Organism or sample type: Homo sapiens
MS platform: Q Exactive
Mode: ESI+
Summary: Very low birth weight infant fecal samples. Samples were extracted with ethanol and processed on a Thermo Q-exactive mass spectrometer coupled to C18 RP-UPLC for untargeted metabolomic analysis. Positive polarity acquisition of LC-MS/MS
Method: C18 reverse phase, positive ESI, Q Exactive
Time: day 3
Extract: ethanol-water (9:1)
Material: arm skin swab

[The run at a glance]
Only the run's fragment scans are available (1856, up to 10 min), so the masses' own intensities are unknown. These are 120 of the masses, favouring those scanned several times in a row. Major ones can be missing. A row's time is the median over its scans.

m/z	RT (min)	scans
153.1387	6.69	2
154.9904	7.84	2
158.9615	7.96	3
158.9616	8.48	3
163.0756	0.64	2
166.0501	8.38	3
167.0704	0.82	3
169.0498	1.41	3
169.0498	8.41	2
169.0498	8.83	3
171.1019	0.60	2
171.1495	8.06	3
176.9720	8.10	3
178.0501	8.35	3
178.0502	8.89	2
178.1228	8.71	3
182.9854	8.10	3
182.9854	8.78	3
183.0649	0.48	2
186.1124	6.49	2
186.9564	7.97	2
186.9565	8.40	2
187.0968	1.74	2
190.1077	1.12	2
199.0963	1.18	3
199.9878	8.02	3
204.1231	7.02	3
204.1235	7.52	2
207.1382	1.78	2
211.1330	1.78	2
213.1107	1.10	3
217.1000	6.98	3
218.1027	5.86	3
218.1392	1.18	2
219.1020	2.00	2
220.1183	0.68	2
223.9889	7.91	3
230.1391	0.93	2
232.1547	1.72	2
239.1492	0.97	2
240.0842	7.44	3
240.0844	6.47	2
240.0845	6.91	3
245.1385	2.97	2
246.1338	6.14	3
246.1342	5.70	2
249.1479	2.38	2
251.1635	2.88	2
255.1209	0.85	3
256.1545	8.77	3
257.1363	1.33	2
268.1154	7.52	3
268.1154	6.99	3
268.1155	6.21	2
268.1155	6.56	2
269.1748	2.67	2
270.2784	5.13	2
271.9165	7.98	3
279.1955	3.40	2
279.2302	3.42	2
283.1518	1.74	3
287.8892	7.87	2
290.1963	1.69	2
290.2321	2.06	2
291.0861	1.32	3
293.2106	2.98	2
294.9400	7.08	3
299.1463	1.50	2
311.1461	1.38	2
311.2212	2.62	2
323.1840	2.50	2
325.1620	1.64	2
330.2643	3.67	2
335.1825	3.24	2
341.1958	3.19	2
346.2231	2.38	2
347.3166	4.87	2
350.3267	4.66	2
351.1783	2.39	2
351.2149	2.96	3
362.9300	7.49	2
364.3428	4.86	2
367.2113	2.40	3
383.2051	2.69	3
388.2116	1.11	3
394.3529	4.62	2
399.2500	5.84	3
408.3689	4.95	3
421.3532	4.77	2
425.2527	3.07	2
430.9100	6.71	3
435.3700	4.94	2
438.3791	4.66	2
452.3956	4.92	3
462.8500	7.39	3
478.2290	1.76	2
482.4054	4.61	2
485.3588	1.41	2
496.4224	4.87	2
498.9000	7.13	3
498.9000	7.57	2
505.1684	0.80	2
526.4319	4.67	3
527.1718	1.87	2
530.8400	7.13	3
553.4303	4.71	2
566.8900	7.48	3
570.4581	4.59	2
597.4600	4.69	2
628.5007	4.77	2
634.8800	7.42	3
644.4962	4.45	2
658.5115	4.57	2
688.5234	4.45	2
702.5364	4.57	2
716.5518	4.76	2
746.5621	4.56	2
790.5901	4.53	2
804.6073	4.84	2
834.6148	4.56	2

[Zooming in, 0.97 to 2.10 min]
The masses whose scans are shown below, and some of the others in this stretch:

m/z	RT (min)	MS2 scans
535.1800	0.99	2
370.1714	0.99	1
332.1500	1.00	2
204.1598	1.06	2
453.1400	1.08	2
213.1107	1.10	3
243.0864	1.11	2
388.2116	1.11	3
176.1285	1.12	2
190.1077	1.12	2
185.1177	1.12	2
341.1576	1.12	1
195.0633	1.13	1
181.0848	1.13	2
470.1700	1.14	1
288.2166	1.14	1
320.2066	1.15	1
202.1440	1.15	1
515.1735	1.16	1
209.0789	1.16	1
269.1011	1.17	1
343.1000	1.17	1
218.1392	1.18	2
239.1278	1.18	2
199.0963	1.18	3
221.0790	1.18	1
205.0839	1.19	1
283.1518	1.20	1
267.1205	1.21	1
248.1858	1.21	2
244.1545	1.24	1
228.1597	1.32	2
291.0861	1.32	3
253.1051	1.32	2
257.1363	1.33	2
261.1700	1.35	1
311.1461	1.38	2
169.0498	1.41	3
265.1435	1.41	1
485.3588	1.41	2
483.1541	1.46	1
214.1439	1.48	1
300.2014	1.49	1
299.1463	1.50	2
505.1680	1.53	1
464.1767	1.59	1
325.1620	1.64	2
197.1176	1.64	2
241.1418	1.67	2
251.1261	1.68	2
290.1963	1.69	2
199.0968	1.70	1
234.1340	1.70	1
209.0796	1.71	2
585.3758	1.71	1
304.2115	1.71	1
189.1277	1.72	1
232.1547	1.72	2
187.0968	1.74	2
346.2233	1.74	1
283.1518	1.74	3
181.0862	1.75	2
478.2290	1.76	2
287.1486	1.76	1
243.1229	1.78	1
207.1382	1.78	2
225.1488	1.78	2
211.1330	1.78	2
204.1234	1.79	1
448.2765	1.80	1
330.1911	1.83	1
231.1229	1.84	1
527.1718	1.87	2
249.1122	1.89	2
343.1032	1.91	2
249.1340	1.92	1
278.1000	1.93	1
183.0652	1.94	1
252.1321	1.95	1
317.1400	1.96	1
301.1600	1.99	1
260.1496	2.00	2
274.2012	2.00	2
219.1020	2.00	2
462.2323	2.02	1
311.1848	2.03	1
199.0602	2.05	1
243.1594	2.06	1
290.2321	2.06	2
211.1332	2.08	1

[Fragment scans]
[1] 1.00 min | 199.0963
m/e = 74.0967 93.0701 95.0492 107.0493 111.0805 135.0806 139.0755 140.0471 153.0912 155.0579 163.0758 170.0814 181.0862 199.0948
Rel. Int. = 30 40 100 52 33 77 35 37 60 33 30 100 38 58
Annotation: Mass differences fit H2O to 181.0862, CH2O2 to 153.0912, C2H4O2 to 139.0755, CH2O2 + H2O to 135.0806. Low-mass fragments fit 93.0701 C7H9+. No formula scored well. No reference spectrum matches.

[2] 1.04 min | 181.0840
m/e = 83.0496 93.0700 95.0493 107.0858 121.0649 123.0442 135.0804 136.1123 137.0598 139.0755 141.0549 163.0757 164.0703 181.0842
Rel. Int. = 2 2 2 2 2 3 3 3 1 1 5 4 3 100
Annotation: Tentative composition C8H14NaO3+.

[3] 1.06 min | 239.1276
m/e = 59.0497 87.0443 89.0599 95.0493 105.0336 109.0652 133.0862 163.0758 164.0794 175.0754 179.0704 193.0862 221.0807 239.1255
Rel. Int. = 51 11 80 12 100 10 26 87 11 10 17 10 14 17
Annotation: Mass differences fit C2H6O to 193.0862. C13H19O4+; most likely C13H18O4 as [M+H]+. No structure assigned. (p = 0.89).
Structure candidates for C13H18O4 [M+H]+, most likely first: 2-[2-(2-methoxyethoxy)ethoxy]-1-phenylethanone, COCCOCCOCC(=O)c1ccccc1 14%; 1-(2-hydroxypropoxy)propan-2-yl benzoate, CC(O)COCC(C)OC(=O)c1ccccc1 9%; not listed 77%

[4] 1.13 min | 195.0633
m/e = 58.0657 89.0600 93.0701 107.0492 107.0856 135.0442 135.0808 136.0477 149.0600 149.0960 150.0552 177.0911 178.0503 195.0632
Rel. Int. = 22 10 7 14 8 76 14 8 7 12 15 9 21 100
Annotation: Tentative composition C8H12NaO4+. This scan alone may not settle the call. (p = 0.77)

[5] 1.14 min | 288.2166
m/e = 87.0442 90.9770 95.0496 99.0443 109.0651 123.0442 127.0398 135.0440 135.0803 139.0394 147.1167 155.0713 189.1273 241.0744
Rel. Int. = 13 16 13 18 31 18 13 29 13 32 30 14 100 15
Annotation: Tentative composition C15H30NO4+. (p = 0.72)

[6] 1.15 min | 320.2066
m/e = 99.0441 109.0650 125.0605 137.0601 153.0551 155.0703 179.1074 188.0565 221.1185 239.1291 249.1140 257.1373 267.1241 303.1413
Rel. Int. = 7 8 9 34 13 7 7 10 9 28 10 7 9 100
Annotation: Tentative composition C15H30NO6+. This ion alone may not settle the call. Some main peaks are unassigned, so the spectrum may be mixed.

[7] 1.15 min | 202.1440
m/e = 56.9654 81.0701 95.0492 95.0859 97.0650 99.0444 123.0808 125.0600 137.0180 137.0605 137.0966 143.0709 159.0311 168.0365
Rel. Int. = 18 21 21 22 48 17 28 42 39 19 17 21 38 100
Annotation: Mass differences fit C3H9N to 143.0709. C10H20NO3+; most likely C10H16O3 as [M+NH4]+. No structure assigned. (p = 0.81)

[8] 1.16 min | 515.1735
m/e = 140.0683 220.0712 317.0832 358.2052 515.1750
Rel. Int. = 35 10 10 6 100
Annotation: Tentative composition C21H32NaO13+. This scan alone may not settle the call.

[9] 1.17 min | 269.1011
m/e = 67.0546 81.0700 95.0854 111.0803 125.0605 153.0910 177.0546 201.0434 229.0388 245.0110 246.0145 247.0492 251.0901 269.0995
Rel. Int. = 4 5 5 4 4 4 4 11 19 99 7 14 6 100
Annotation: Tentative composition C11H18NaO6+. This scan alone may not settle the call.

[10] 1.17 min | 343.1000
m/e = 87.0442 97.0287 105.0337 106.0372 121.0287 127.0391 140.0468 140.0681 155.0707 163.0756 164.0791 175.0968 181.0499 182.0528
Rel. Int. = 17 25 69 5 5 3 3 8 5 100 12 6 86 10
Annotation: Peaks explained: 181.0499 C9H9O4+, 163.0756 C10H11O2+. Tentatively COc1cc(C(=O)OCC2OC(O)C(O)C(O)C2O)cc(OC)c1O or a related isomer (C15H20O10, [M+H-H2O]+). (p = 0.52) Class: Tannins.

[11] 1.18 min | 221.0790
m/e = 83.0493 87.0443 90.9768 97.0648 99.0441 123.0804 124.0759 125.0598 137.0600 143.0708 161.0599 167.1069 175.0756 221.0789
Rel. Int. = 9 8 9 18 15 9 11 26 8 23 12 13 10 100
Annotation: Fragments: 143.0708 C7H11O3+, 125.0598 C7H9O2+. Tentative composition C10H14NaO4+. (p = 0.61).
Structure candidates for C10H14O4 [M+Na]+, most likely first: 3,4-diacetylhexane-2,5-dione, CC(=O)C(C(C)=O)C(C(C)=O)C(C)=O 10%; not listed 90%

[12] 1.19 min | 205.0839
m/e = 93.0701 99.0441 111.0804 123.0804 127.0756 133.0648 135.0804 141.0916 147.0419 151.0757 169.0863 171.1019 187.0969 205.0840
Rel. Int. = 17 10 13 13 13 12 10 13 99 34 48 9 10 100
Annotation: Tentative composition C10H14NaO3+. (p = 0.65).
Structure candidates for C10H14O3 [M+Na]+, most likely first: 2,2,6-trimethyl-7,7a-dihydro-3aH-1,3-benzodioxol-4-one, CC1=CC(=O)C2OC(C)(C)OC2C1 5%; 2,2-dimethyl-4,4a,8,8a-tetrahydro-1,3-benzodioxin-5-one, CC1(C)OCC2C(=O)C=CCC2O1 4%; 2,2,3a-trimethyl-4,7a-dihydro-1,3-benzodioxol-5-one, CC1(C)OC2C=CC(=O)CC2(C)O1 3%; not listed 88%

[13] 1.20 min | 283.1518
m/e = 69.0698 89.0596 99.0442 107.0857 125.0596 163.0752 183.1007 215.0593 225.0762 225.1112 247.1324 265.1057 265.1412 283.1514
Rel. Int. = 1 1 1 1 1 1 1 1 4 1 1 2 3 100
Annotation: Mass differences fit H2O to 265.1412. C13H24NaO5+; most likely C13H24O5 as [M+Na]+. No structure assigned. This scan alone may not settle the call. (p = 0.82)

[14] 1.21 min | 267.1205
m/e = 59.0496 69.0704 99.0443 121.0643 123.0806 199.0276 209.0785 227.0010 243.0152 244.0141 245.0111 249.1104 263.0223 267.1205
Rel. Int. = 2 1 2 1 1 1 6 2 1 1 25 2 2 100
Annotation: C12H20NaO5+; most likely C12H20O5 as [M+Na]+. No structure assigned.

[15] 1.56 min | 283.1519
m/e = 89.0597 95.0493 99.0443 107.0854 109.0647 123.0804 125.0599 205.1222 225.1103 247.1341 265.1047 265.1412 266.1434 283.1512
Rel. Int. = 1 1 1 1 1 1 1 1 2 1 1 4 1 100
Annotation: Mass differences fit H2O to 265.1412. Assigned product ions: 265.1412 C13H22NaO4+, 225.1103 C10H18NaO4+. C13H24NaO5+; most likely C13H24O5 as [M+Na]+. No structure assigned. (p = 0.88)

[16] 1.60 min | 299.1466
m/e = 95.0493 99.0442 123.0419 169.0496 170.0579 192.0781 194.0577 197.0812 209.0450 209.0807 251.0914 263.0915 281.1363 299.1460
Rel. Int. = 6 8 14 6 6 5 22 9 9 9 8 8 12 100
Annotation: Mass differences fit H2O to 281.1363. Ion formula C13H24NaO6+; adduct and structure open. This scan alone may not settle the call.

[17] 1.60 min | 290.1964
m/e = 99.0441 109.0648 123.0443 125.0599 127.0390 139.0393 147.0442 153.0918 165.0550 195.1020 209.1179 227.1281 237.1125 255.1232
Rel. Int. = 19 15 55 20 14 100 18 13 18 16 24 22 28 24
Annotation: Tentative composition C14H28NO5+. This scan alone may not settle the call. (p = 0.72)

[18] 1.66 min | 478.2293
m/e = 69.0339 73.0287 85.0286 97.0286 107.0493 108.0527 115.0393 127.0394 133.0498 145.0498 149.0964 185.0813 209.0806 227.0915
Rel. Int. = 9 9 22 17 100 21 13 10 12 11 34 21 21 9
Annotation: C21H36NO11+; most likely C21H32O11 as [M+NH4]+. No structure assigned. (p = 0.90). Class: Fatty Acyls.
Structure candidates for C21H32O11 [M+NH4]+, most likely first: CC(CCc1ccc(O)cc1)OC1OC(COC2OC(CO)C(O)C2O)C(O)C(O)C1O 20%; CC(CCc1ccc(O)cc1)OC1OC(COC2OCC(O)(CO)C2O)C(O)C(O)C1O 8%; CC(CCc1ccc(O)cc1)OC1OC(COC2OCC(O)C(O)C2O)C(O)C(O)C1O 7%; not listed 65%

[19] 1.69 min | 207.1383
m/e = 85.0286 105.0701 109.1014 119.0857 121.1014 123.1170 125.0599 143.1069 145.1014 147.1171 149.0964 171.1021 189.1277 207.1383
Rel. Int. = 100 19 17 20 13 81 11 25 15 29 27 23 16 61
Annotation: Mass differences fit H2O to 189.1277, C2H4O2 to 147.1171. C13H19O2+; most likely C13H18O2 as [M+H]+. No structure assigned. (p = 0.74)

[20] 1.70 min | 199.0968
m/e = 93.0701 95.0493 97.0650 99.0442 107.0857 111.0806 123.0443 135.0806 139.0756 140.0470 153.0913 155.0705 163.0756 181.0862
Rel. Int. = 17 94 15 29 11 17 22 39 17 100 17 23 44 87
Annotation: Mass differences fit H2O to 181.0862, 2 H2O to 163.0756, C2H4O2 to 139.0756, CH2O2 + H2O to 135.0806. Ion formula C10H15O4+; adduct and structure open. This scan alone may not settle the call. (p = 0.97)

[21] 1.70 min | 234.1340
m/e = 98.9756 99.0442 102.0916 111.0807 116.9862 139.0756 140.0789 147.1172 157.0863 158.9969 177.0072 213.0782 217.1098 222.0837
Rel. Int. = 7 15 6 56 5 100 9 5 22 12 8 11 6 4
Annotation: C10H20NO5+; most likely C10H16O5 as [M+NH4]+. No structure assigned. This scan alone may not settle the call. (p = 0.91)

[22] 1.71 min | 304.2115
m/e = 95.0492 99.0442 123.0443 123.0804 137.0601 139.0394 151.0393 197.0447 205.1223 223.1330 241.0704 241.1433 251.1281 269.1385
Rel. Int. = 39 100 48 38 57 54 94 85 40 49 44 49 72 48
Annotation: Tentative composition C15H30NO5+. This ion alone may not settle the call. (p = 0.58)

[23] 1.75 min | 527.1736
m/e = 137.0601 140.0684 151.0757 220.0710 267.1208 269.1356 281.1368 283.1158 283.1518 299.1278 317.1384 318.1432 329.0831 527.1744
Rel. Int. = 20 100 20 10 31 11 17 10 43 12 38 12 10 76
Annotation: Fragments: 283.1518 C13H24NaO5+, 267.1208 C12H20NaO5+, 137.0601 C8H9O2+. Tentative composition C22H32NaO13+. (p = 0.67)

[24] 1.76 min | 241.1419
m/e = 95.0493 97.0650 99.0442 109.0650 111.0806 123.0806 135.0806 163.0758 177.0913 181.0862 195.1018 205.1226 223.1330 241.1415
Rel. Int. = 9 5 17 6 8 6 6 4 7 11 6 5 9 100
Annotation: Tentative formulas, best first: C13H21O4+, score 0.83. Top candidate: [M+H]+ of C13H20O4. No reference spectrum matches.

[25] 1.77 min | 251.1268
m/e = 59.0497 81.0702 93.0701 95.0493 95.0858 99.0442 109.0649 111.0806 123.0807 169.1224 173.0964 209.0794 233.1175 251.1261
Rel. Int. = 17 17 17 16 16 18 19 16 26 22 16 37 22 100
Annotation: Mass differences fit H2O to 233.1175, C3H6 to 209.0794. Ion formula C14H19O4+; adduct and structure open. This scan alone may not settle the call. (p = 0.90)

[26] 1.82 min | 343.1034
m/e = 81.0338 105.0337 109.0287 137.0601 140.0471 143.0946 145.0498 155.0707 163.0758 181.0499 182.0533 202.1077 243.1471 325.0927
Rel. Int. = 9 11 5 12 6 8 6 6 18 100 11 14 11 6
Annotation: Mass differences fit C6H10O5 to 181.0499. Tentatively COc1cc(C(=O)OCC2OC(O)C(O)C(O)C2O)cc(OC)c1O or a related isomer (C15H20O10, [M+H-H2O]+). (p = 0.52) Class: Tannins.

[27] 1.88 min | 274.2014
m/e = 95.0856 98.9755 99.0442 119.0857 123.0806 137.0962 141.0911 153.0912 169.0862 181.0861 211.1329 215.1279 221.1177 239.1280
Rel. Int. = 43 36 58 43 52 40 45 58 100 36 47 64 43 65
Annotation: Mass differences fit C3H9N to 215.1279. C14H28NO4+; most likely C14H28NO4 as [M]+. No structure assigned. This scan alone may not settle the call. (p = 0.79).
Structure candidates for C14H28NO4 [M]+, most likely first: 2-(8-carboxyoctanoyloxy)ethyl-trimethylazanium, C[N+](C)(C)CCOC(=O)CCCCCCCC(=O)O (in silico) 10%; not listed 90%

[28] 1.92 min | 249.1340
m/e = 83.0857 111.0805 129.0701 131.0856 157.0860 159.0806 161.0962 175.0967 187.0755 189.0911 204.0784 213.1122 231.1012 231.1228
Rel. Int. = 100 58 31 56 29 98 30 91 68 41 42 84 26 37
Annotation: Mass differences fit H2O to 231.1228, 2 H2O to 213.1122. A weak lead: MG 8:1;O2, C11H20O6, [M+H]+. (p = 0.77)

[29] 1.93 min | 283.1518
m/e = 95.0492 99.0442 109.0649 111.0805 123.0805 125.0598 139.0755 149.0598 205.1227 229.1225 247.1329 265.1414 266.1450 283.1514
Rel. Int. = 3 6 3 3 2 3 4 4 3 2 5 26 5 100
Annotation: Mass differences fit H2O to 265.1414. C13H24NaO5+; most likely C13H24O5 as [M+Na]+. No structure assigned. This scan alone may not settle the call. (p = 0.78)

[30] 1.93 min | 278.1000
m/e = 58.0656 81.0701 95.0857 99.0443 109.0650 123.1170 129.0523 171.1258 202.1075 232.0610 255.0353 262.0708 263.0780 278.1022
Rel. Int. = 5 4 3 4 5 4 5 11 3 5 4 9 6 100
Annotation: Assigned ions: 129.0523 C4H10NaO3+, 109.0650 C7H9O+, 58.0656 C3H8N+. Tentative composition C12H17NNaO5+. (p = 0.60)

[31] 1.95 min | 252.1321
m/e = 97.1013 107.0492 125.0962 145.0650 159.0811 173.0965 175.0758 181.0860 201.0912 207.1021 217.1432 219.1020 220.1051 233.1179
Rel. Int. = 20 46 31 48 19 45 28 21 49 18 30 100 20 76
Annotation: Low-mass fragments fit 97.1013 C7H13+. No formula scored well. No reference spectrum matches.

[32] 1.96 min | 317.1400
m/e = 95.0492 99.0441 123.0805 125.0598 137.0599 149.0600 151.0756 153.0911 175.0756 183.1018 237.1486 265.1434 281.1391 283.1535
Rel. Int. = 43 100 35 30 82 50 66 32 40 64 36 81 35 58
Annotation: C18H21O5+; most likely C18H20O5 as [M+H]+. No structure assigned. This scan alone may not settle the call. (p = 0.80)

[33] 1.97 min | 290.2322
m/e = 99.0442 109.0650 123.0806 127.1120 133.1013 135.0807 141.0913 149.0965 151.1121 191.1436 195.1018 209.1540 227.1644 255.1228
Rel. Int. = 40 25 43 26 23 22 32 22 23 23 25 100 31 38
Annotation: C15H32NO4+; most likely C15H28O4 as [M+NH4]+. No structure assigned. (p = 0.80)

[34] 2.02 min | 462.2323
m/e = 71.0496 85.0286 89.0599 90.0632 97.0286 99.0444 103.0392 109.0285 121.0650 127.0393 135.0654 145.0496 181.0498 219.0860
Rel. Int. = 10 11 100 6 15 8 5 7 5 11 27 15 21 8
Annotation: Low-mass fragments fit 103.0392 C4H7O3+, 89.0599 C4H9O2+, 85.0286 C4H5O2+, 71.0496 C4H7O+. Tentative formulas, best first: C21H36NO10+, score 0.36. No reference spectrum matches.

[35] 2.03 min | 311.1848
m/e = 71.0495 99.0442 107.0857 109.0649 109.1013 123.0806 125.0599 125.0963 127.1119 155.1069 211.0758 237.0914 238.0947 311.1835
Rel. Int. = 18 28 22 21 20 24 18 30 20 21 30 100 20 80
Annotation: Tentative composition C17H27O5+. This ion alone may not settle the call. (p = 0.89)

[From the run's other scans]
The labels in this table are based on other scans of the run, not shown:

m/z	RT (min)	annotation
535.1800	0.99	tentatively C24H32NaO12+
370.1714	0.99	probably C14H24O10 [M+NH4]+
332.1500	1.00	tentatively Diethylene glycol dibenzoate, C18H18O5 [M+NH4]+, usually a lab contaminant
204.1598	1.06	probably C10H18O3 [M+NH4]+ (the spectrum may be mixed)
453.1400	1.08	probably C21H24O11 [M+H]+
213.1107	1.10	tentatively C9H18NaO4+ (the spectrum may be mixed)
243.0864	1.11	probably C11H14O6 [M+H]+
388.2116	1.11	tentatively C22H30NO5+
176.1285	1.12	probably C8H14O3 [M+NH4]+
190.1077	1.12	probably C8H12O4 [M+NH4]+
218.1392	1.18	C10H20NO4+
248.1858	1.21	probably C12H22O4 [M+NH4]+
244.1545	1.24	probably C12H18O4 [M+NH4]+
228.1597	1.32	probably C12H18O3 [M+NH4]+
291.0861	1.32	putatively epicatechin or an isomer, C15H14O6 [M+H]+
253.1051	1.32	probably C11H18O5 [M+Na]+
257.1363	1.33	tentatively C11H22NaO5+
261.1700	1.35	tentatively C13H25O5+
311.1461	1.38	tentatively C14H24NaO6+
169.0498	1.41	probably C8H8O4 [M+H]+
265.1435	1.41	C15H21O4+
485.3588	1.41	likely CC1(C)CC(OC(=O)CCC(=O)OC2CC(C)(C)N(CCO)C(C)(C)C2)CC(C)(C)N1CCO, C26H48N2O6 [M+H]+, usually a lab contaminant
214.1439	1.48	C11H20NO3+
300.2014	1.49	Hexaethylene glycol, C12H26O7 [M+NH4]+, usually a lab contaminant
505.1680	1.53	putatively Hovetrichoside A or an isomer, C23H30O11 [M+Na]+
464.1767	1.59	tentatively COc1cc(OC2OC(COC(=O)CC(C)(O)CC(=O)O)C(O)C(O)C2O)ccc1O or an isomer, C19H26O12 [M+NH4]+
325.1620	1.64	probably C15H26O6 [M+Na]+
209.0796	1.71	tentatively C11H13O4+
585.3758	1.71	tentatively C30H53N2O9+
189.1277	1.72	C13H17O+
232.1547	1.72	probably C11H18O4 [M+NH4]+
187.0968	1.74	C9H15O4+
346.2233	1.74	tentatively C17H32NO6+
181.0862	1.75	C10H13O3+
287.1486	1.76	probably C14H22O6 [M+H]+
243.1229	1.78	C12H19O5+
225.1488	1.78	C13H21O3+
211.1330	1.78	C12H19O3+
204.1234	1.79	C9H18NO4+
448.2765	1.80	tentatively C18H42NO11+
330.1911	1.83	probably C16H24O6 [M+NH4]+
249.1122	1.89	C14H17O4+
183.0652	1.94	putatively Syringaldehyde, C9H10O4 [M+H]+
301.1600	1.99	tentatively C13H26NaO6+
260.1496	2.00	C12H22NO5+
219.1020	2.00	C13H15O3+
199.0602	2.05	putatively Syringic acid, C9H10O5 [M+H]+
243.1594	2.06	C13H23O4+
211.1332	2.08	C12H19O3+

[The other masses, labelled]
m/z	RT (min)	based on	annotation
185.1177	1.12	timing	probably [M+H]+ of the molecule that gives 202.1440 (C10H16O3)
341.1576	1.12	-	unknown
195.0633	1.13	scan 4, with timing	probably [M+Na]+ of the molecule that gives 190.1077 (C8H12O4)
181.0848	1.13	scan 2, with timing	probably [M+Na]+ of the molecule that gives 176.1285 (C8H14O3)
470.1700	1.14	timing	probably [M+NH4]+ of the molecule that gives 453.1400 (C21H24O11)
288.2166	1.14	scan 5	tentatively C15H30NO4+
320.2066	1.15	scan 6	tentatively C15H30NO6+ (the spectrum may be mixed)
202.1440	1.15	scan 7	probably C10H16O3 [M+NH4]+
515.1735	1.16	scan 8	tentatively C21H32NaO13+
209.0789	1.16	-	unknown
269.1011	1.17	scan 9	tentatively C11H18NaO6+
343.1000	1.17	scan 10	tentatively COc1cc(C(=O)OCC2OC(O)C(O)C(O)C2O)cc(OC)c1O or an isomer, C15H20O10 [M+H-H2O]+
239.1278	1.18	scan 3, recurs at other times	probably C13H18O4 [M+H]+ (perhaps background, or a peak's tail)
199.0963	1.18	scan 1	unknown
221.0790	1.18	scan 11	tentatively C10H14NaO4+
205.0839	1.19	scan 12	tentatively C10H14NaO3+
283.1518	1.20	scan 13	probably C13H24O5 [M+Na]+
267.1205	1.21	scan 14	probably C12H20O5 [M+Na]+
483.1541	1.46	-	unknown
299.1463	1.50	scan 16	probably C13H24NaO6+
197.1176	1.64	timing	probably [M+H-H2O]+ of the molecule that gives 232.1547 (C11H18O4)
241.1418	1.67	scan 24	unknown
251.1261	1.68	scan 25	probably C14H19O4+
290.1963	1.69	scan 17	tentatively C14H28NO5+
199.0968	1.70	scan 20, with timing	probably [M+H-H2O]+ of the molecule that gives 234.1340 (C10H16O5)
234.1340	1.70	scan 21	probably C10H16O5 [M+NH4]+
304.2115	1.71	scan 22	tentatively C15H30NO5+
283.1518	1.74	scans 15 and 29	probably C13H24O5 [M+Na]+
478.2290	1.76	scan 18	probably C21H32O11 [M+NH4]+
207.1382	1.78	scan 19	probably C13H18O2 [M+H]+
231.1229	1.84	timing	probably [M+H-H2O]+ of the molecule that gives 249.1340 (tentatively MG 8:1;O2)
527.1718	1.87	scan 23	tentatively C22H32NaO13+
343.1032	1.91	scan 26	tentatively COc1cc(C(=O)OCC2OC(O)C(O)C(O)C2O)cc(OC)c1O or an isomer, C15H20O10 [M+H-H2O]+
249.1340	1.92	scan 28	tentatively MG 8:1;O2, C11H20O6 [M+H]+
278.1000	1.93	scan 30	tentatively C12H17NNaO5+
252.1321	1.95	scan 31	unknown
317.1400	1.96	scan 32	probably C18H20O5 [M+H]+
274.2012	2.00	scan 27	probably C14H28NO4 [M]+
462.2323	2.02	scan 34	unknown
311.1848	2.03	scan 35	tentatively C17H27O5+
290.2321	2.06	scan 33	probably C15H28O4 [M+NH4]+

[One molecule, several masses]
- At 1.08 min, 2 masses probably come from one molecule, C21H24O11: 453.1400 [M+H]+ and 470.1700 [M+NH4]+.
- At 1.12 min, 2 masses probably come from one molecule, C8H14O3: 176.1285 [M+NH4]+ and 181.0848 [M+Na]+.
- At 1.12 min, 2 masses probably come from one molecule, C8H12O4: 190.1077 [M+NH4]+ and 195.0633 [M+Na]+.
- At 1.15 min, 2 masses probably come from one molecule, C10H16O3: 202.1440 [M+NH4]+ and 185.1177 [M+H]+.
- At 1.70 min, 2 masses probably come from one molecule, C10H16O5: 234.1340 [M+NH4]+ and 199.0968 [M+H-H2O]+.
- At 1.72 min, 2 masses probably come from one molecule, C11H18O4: 232.1547 [M+NH4]+ and 197.1176 [M+H-H2O]+.
- At 1.92 min, 2 masses probably come from one molecule, tentatively MG 8:1;O2 (C11H20O6): 249.1340 [M+H]+ and 231.1229 [M+H-H2O]+.